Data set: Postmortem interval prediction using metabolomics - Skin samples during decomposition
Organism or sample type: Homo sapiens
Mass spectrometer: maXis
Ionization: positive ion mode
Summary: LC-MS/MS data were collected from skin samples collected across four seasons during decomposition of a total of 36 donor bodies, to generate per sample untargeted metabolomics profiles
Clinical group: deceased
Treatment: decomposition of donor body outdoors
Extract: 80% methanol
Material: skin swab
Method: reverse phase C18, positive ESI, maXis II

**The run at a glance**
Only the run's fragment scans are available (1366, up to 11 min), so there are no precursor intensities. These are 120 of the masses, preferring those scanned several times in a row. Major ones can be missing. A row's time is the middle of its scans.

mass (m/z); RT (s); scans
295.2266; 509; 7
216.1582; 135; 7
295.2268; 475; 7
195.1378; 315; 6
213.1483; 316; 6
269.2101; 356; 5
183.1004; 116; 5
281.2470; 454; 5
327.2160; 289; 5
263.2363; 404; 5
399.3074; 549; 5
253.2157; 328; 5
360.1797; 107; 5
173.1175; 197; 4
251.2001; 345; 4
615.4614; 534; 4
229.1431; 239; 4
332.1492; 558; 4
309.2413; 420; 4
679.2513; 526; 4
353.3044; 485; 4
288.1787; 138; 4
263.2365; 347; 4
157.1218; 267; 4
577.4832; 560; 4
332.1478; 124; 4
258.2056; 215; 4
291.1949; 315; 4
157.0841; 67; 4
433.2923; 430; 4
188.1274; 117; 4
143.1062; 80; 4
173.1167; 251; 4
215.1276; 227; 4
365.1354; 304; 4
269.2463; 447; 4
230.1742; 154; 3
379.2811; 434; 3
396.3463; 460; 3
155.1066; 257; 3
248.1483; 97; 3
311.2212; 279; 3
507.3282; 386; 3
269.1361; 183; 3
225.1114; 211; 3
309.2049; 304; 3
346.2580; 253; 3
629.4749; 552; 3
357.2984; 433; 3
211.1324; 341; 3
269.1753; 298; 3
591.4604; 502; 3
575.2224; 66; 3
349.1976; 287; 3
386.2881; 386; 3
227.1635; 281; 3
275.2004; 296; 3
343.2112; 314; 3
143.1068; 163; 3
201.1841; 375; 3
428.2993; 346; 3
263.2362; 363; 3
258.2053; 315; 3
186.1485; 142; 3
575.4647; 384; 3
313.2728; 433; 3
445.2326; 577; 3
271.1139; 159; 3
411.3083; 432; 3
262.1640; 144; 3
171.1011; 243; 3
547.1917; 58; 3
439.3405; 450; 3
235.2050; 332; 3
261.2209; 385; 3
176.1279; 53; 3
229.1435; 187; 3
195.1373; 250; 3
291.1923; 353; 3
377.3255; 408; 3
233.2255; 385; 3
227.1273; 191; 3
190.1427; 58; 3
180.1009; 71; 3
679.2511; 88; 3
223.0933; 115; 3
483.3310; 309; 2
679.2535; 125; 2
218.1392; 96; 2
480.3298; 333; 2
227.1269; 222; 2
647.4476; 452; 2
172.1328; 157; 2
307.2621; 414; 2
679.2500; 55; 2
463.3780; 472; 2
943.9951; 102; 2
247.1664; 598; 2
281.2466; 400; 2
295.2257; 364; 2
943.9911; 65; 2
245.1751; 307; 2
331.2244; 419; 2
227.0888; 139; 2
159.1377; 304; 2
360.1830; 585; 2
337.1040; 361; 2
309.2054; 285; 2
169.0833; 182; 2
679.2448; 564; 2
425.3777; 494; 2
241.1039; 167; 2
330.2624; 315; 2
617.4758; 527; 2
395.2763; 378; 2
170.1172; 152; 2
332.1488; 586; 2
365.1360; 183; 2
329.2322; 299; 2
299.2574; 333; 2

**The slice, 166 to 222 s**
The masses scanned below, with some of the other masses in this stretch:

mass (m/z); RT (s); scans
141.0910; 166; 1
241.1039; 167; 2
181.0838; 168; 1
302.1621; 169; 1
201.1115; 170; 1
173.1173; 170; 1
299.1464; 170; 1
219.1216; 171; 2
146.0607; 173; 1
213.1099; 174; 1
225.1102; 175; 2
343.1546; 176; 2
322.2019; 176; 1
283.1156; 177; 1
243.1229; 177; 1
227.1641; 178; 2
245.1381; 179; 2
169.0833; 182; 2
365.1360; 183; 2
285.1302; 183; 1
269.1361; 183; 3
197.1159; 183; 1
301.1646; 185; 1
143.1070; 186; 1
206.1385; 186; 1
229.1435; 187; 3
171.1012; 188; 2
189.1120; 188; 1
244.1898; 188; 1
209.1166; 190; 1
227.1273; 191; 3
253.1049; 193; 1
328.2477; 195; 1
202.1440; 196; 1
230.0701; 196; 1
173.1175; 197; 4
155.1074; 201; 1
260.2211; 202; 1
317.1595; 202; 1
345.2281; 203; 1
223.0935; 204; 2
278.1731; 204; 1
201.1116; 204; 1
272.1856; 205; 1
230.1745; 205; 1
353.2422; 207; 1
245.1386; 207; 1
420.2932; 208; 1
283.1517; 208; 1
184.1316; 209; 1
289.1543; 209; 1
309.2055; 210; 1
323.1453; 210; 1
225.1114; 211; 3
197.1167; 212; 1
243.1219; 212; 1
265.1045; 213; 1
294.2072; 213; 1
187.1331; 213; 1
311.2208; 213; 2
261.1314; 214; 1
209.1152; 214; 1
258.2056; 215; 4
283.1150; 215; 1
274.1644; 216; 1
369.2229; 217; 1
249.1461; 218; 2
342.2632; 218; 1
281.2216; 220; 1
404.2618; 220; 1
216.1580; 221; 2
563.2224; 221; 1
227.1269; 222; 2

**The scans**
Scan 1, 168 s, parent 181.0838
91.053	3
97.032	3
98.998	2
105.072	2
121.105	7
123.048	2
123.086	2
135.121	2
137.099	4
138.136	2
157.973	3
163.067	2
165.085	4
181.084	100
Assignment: Ion formula probably C10H13O3+. A better scan would help confirm this.

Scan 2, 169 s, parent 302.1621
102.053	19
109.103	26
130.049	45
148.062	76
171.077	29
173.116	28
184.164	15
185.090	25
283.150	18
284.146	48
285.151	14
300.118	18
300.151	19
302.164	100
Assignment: Fragments with one fitting formula: 102.053 C4H8NO2+.

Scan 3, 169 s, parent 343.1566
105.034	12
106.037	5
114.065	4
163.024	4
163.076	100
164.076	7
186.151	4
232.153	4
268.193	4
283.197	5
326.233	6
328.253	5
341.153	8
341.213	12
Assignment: Likely Di(propylene glycol) dibenzoate, CC(COCC(C)OC(=O)c1ccccc1)OC(=O)c1ccccc1 (C20H22O5, [M+H]+). A better scan would help confirm this. (p = 0.77).
Annotated peaks:
- 105.034 C7H5O+ benzoyl
- 163.076 C10H11O2+ from *CC(C)OC(=O)c1ccccc1
Structure candidates for C20H22O5 [M+H]+, most likely first:
- Di(propylene glycol) dibenzoate, CC(COCC(C)OC(=O)c1ccccc1)OC(=O)c1ccccc1, p=77%
- 2-(2-benzoyloxypropoxy)propyl benzoate, CC(COC(=O)c1ccccc1)OCC(C)OC(=O)c1ccccc1, p=4%
- something else, p=19%

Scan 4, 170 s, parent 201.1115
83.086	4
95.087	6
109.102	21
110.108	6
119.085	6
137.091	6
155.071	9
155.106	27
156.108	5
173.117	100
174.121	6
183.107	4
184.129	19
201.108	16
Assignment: Ion formula C10H17O4+; adduct and structure open. (p = 0.99).
Annotated peaks:
- 95.087 C7H11+
- 109.102 C8H13+ loss of C2H4O4
- 119.085 C9H11+
- 155.071 C8H11O3+ loss of C2H6O
- 155.106 C9H15O2+ loss of CH2O2
- 173.117 C9H17O3+ loss of CO
Structure candidates for C10H16O4 [M+H]+, most likely first:
- Camphoric acid, CC1(C(=O)O)CCC(C(=O)O)C1(C)C, p=42%
- something else, p=58%

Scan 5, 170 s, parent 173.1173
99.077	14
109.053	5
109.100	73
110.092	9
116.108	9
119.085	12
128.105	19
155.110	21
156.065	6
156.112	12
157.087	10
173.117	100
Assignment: Ion C9H17O3+, likely [M+H]+ of C9H16O3; structure open. A better scan would help confirm this. (p = 0.80).
Annotated peaks:
- 109.100 C8H13+ loss of CH2O2 + H2O
- 119.085 C9H11+ loss of 3 H2O
- 157.087 C8H13O3+ loss of CH4
- 173.117 C9H17O3+ precursor
Structure candidates for C9H16O3 [M+H]+, most likely first:
- FA 9:1+1O, O=CCCCCCCCC(=O)O, p=7%
- Hexacyclonate, O=C(O)CC1(CO)CCCCC1, p=3%
- 3-[(1R)-1-hydroxyethyl]-3-propyloxolan-2-one, CCCC1(C(C)O)CCOC1=O, p=3%
- something else, p=87%

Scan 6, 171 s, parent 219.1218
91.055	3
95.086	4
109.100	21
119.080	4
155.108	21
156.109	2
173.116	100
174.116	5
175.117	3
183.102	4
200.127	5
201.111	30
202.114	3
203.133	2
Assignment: Ion C10H19O5+, likely [M+H]+ of C10H18O5; structure open. (p = 0.97).
Annotated peaks:
- 109.100 C8H13+
- 155.108 C9H15O2+ loss of CH2O2 + H2O
- 173.116 C9H17O3+ loss of CH2O2
- 183.102 C10H15O3+ loss of 2 H2O
- 201.111 C10H17O4+ loss of H2O
Structure candidates for C10H18O5 [M+H]+, most likely first:
- 2-Hydroxydecanedioic acid, O=C(O)CCCCCCCC(O)C(=O)O, p=29%
- something else, p=71%

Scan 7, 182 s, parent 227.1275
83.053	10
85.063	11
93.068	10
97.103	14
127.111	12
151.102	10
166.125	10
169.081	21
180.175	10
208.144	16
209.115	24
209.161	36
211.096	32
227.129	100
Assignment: Ion formula probably C12H19O4+. A better scan would help confirm this.

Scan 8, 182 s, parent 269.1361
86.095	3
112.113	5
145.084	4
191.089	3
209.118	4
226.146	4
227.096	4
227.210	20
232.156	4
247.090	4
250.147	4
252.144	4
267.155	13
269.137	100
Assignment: Neutral losses: C2H4O2 to 209.118, C6H6 to 191.089. Fragments with one fitting formula: 112.113 C7H14N+, 86.095 C5H12N+. Often a marker: 86.095 (leucine or isoleucine immonium); isomers are possible.

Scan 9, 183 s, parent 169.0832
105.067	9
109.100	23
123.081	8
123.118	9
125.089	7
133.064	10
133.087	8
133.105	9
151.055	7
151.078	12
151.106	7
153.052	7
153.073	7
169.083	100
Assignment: Ion formula probably C7H14NaO3+. A better scan would help confirm this.

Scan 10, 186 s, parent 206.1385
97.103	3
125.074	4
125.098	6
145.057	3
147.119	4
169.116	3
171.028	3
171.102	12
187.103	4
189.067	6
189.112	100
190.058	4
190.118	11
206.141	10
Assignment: Likely Azelaic acid, O=C(O)CCCCCCCC(=O)O (C9H16O4, [M+NH4]+). (p = 0.80). Class: Fatty Acyls. A better scan would help confirm this.
Annotated peaks:
- 171.102 C9H15O3+ loss of H2O + NH3
- 189.112 C9H17O4+ loss of NH3
- 206.141 C9H20NO4+ precursor
Structure candidates for C9H16O4 [M+NH4]+, most likely first:
- Azelaic acid, O=C(O)CCCCCCCC(=O)O, p=80%
- something else, p=20%

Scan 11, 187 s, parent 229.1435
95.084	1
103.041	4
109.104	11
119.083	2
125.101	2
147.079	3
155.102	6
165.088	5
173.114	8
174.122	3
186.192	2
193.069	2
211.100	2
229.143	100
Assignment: Ion formula probably C12H21O4+. The call may need more than this one scan.

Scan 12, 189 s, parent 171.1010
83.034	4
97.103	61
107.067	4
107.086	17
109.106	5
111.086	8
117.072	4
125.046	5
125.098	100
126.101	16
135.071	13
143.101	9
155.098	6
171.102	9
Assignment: Comes out with scan 10, and the two masses fit one molecule, C9H16O4, as [M+NH4]+ there and [M+H-H2O]+ here. So this ion is probably C9H15O3+.
Annotated peaks:
- 97.103 C7H13+ loss of C2H2O3
- 107.086 C8H11+ loss of CH2O2 + H2O
- 125.098 C8H13O+ loss of CH2O2
- 171.102 C9H15O3+ precursor
Structure candidates, most likely first:
- 3,3,6,6-tetramethyloxane-2,5-dione, CC1(C)CC(=O)C(C)(C)OC1=O as [M+H]+, p=4%
- 2,2-dimethyl-4-oxocyclohexane-1-carboxylic acid, CC1(C)CC(=O)CCC1C(=O)O as [M+H]+, p=4%
- Azelaic acid, O=C(O)CCCCCCCC(=O)O as [M+H-H2O]+, p=3%
- 1,2,2-trimethyl-3-oxocyclopentane-1-carboxylic acid, CC1(C)C(=O)CCC1(C)C(=O)O as [M+H]+, p=3%
- something else, p=86%

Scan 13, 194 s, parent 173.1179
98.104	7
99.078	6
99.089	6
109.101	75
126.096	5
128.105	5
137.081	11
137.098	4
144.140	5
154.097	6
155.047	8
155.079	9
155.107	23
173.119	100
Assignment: Ion C9H17O3+, likely [M+H]+ of C9H16O3; structure open. (p = 0.82).
Annotated peaks:
- 109.101 C8H13+ loss of CH2O2 + H2O
- 155.107 C9H15O2+ loss of H2O
- 173.119 C9H17O3+ precursor
Structure candidates for C9H16O3 [M+H]+, most likely first:
- Hexacyclonate, O=C(O)CC1(CO)CCCCC1, p=39%
- 1,5-dimethyl-8-oxabicyclo[3.2.1]octane-6,7-diol, CC12CCCC(C)(O1)C(O)C2O, p=8%
- CC(O)C1OC2(C)CCCC1O2, p=3%
- something else, p=50%

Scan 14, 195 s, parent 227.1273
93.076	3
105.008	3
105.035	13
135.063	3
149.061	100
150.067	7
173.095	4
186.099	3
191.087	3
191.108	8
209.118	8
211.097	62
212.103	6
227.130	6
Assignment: Ion C12H19O4+, likely [M+H]+ of C12H18O4; structure open. (p = 0.85).
Annotated peaks:
- 105.035 C7H5O+
- 149.061 C9H9O2+
- 173.095 C12H13O+ loss of 3 H2O
- 191.108 C12H15O2+ loss of 2 H2O
- 209.118 C12H17O3+ loss of H2O
- 211.097 C11H15O4+ loss of CH4
- 227.130 C12H19O4+ precursor

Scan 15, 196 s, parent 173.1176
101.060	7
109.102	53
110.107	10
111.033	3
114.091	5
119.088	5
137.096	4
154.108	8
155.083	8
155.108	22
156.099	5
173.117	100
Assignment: Ion C9H17O3+, likely [M+H]+ of C9H16O3; structure open. A better scan would help confirm this. (p = 0.73).
Annotated peaks:
- 101.060 C5H9O2+ loss of C4H8O
- 109.102 C8H13+ loss of CH2O2 + H2O
- 137.096 C9H13O+ loss of 2 H2O
- 155.108 C9H15O2+ loss of H2O
- 173.117 C9H17O3+ precursor
Structure candidates for C9H16O3 [M+H]+, most likely first:
- Hexacyclonate, O=C(O)CC1(CO)CCCCC1, p=20%
- 3-hydroxy-2,2,3-trimethylcyclopentane-1-carboxylic acid, CC1(O)CCC(C(=O)O)C1(C)C, p=6%
- something else, p=74%

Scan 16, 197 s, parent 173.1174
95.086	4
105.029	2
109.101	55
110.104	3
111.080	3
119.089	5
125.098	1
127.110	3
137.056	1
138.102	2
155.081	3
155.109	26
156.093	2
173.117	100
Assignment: Ion C9H17O3+, likely [M+H]+ of C9H16O3; structure open. A better scan would help confirm this. (p = 0.88).
Annotated peaks:
- 95.086 C7H11+ loss of C2H6O3
- 109.101 C8H13+ loss of CH2O2 + H2O
- 111.080 C7H11O+ loss of C2H6O2
- 127.110 C8H15O+ loss of CH2O2
- 173.117 C9H17O3+ precursor

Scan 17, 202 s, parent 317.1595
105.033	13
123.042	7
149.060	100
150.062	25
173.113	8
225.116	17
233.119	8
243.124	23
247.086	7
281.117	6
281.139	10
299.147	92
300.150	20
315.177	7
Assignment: Ranked ion formulas (unconfirmed): C16H21N4O3+ 0.47.

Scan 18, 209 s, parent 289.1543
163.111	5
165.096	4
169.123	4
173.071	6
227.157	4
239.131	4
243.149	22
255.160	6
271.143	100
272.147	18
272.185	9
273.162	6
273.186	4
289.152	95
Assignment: Ion C16H21N2O3+, likely [M+H]+ of C16H20N2O3; structure open. (p = 0.76).
Annotated peaks:
- 163.111 C11H15O+
- 173.071 C10H9N2O+
- 243.149 C15H19N2O+ loss of CH2O2
- 271.143 C16H19N2O2+ loss of H2O
- 289.152 C16H21N2O3+ precursor

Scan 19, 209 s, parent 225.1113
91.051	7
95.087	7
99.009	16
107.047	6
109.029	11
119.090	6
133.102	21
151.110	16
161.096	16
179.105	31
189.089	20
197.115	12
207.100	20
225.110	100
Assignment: Ion formula C12H17O4+; adduct and structure open. (p = 1.00).
Annotated peaks:
- 95.087 C7H11+
- 99.009 C4H3O3+
- 109.029 C6H5O2+
- 133.102 C10H13+ loss of C2H4O4
- 151.110 C10H15O+ loss of C2H2O3
- 161.096 C11H13O+ loss of CH2O2 + H2O
- 179.105 C11H15O2+ loss of CH2O2
- 189.089 C12H13O2+ loss of 2 H2O
- 207.100 C12H15O3+ loss of H2O
- 225.110 C12H17O4+ precursor

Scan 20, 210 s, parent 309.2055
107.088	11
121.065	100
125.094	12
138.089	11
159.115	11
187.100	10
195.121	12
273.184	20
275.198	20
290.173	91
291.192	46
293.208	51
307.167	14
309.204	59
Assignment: Ion formula probably C18H29O4+.

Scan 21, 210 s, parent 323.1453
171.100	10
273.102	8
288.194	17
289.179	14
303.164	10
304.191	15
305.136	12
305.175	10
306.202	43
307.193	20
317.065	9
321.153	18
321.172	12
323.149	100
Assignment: Ion formula probably C17H23O6+. The call may need more than this one scan.

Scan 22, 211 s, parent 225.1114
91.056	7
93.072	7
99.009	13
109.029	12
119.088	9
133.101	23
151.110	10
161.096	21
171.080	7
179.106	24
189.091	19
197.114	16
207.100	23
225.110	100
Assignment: Ion formula C12H17O4+; adduct and structure open. (p = 0.99).
Annotated peaks:
- 99.009 C4H3O3+
- 109.029 C6H5O2+
- 133.101 C10H13+ loss of C2H4O4
- 161.096 C11H13O+ loss of CH2O2 + H2O
- 171.080 C12H11O+ loss of 3 H2O
- 179.106 C11H15O2+ loss of CH2O2
- 189.091 C12H13O2+ loss of 2 H2O
- 207.100 C12H15O3+ loss of H2O
- 225.110 C12H17O4+ precursor

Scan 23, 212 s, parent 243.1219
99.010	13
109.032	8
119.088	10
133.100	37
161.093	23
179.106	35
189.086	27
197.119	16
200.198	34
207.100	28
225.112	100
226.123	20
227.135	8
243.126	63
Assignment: Ranked ion formulas (unconfirmed): C12H19O5+ 0.88; C13H15N4O+ 0.11. Top candidate: [M+H]+ of C12H18O5. Assuming C12H19O5+: fragments: 225.112 C12H17O4+, 207.100 C12H15O3+, 197.119 C11H17O3+, 179.106 C11H15O2+, 133.100 C10H13+. Neutral losses: H2O to 225.112, 2 H2O to 207.100, CH2O2 to 197.119, CH2O2 + H2O to 179.106.

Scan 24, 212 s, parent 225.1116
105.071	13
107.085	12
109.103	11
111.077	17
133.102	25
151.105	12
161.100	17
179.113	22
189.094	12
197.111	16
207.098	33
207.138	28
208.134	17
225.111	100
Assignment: Ion formula probably C12H17O4+.

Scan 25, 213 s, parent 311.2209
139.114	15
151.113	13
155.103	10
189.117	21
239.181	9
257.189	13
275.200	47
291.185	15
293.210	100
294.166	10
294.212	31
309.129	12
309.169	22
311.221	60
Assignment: Ion formula C18H31O4+; adduct and structure open. (p = 0.96).
Annotated peaks:
- 139.114 C9H15O+
- 151.113 C10H15O+
- 239.181 C18H23+
- 257.189 C18H25O+ loss of 3 H2O
- 275.200 C18H27O2+ loss of 2 H2O
- 293.210 C18H29O3+ loss of H2O
- 311.221 C18H31O4+ precursor

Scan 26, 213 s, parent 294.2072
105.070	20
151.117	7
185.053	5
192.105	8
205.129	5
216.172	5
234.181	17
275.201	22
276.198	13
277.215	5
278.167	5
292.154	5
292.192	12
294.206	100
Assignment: Ion formula probably C17H28NO3+.

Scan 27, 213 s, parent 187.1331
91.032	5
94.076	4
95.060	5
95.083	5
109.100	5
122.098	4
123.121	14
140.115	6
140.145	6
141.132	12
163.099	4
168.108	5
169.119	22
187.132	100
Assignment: Ion formula probably C10H19O3+.

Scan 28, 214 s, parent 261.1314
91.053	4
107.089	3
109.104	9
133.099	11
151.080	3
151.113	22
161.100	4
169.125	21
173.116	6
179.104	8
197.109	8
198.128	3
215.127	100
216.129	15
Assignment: Ion formula probably C12H21O6+. A better scan would help confirm this. (p = 0.78).
Annotated peaks:
- 91.053 C7H7+
- 151.113 C10H15O+
- 173.116 C9H17O3+ loss of C3H4O3
- 215.127 C11H19O4+ loss of CH2O2

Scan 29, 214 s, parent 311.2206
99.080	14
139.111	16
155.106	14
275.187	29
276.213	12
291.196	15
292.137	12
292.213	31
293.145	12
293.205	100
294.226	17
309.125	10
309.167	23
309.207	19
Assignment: Ion formula C18H31O4+; adduct and structure open. A better scan would help confirm this.

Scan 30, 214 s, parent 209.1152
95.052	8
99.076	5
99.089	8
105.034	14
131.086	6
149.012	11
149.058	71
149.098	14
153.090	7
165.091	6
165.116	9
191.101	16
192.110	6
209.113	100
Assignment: Ranked ion formulas (unconfirmed): C12H17O3+ 0.59. Assuming C12H17O3+: assigned ions: 165.091 C10H13O2+, 153.090 C9H13O2+, 149.098 C10H13O+, 149.058 C9H9O2+, 131.086 C10H11+, 105.034 C7H5O+.

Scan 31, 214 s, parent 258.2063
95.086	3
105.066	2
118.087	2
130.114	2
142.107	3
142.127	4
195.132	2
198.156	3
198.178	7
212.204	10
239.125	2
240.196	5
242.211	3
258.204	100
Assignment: Ion formula probably C14H28NO3+.

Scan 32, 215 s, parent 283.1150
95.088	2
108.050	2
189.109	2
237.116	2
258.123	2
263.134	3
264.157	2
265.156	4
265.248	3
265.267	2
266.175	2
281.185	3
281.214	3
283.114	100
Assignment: Ion formula C12H20NaO6+; adduct and structure open. Another ion of the same compound would help confirm this.

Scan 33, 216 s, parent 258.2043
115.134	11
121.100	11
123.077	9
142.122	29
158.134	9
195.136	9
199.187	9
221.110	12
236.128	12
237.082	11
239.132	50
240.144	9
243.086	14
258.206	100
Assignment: Ion formula probably C14H28NO3+. A better scan would help confirm this.

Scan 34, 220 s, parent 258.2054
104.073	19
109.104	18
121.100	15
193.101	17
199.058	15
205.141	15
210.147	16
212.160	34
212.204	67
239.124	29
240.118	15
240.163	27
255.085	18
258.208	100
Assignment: Ion formula probably C14H28NO3+. Much of the strong signal is not assigned to this ion.

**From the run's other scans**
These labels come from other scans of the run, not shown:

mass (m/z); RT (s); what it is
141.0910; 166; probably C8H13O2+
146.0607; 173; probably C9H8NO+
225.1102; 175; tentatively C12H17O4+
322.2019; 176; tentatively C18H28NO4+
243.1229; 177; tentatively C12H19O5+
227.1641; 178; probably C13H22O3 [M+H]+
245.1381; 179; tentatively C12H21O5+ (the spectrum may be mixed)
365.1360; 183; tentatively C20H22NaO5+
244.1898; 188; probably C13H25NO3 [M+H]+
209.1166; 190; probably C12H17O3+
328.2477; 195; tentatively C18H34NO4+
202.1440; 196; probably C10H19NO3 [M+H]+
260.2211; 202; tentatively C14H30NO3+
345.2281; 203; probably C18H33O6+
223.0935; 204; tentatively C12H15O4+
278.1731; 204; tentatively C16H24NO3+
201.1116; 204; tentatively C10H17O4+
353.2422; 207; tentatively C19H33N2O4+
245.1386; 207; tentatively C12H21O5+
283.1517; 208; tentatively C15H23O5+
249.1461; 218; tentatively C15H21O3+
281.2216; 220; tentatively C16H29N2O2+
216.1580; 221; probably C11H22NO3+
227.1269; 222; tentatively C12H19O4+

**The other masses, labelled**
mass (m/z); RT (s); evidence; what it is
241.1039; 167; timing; probably [M+Na]+ of the molecule that gives 219.1216 (C10H18O5)
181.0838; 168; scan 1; tentatively C10H13O3+
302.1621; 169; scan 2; unknown
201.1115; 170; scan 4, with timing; probably [M+H-H2O]+ of the molecule that gives 219.1216 (C10H18O5)
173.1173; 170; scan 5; probably C9H16O3 [M+H]+
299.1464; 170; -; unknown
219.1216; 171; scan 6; probably C10H18O5 [M+H]+
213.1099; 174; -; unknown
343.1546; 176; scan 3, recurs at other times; likely Di(propylene glycol) dibenzoate, C20H22O5 [M+H]+, usually a lab contaminant (perhaps background, or a peak's tail)
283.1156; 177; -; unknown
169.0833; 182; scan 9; tentatively C7H14NaO3+
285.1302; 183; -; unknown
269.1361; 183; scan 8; unknown
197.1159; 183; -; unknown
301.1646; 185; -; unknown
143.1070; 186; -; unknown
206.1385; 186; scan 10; likely Azelaic acid, C9H16O4 [M+NH4]+
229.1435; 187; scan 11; tentatively C12H21O4+
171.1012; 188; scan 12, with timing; probably [M+H-H2O]+ of the molecule that gives 206.1385 (likely Azelaic acid)
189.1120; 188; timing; probably [M+H]+ of the molecule that gives 206.1385 (likely Azelaic acid)
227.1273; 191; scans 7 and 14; probably C12H18O4 [M+H]+
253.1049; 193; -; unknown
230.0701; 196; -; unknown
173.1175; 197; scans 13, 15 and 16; probably C9H16O3 [M+H]+
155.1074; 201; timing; probably [M+H-H2O]+ of the molecule that gives 173.1175 (C9H16O3)
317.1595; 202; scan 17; unknown
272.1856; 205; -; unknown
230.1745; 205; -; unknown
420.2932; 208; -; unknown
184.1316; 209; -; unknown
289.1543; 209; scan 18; probably C16H20N2O3 [M+H]+
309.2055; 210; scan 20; tentatively C18H29O4+
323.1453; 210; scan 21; tentatively C17H23O6+
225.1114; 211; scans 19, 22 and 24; C12H17O4+
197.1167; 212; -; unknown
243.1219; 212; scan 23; unknown
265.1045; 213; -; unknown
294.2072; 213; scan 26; tentatively C17H28NO3+
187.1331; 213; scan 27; tentatively C10H19O3+
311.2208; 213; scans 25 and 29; C18H31O4+
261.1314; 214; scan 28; tentatively C12H21O6+
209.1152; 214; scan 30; unknown
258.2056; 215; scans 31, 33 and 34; tentatively C14H28NO3+
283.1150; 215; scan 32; probably C12H20NaO6+
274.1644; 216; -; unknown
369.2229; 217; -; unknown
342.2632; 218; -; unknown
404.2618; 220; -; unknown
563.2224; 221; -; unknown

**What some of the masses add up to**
- At 171 s, 3 masses probably come from one molecule, C10H18O5: 219.1216 [M+H]+, 241.1039 [M+Na]+ and 201.1115 [M+H-H2O]+.
- At 186 s, 3 masses probably come from one molecule, likely Azelaic acid (C9H16O4): 206.1385 [M+NH4]+, 189.1120 [M+H]+ and 171.1012 [M+H-H2O]+.
- At 197 s, 2 masses probably come from one molecule, C9H16O3: 173.1175 [M+H]+ and 155.1074 [M+H-H2O]+.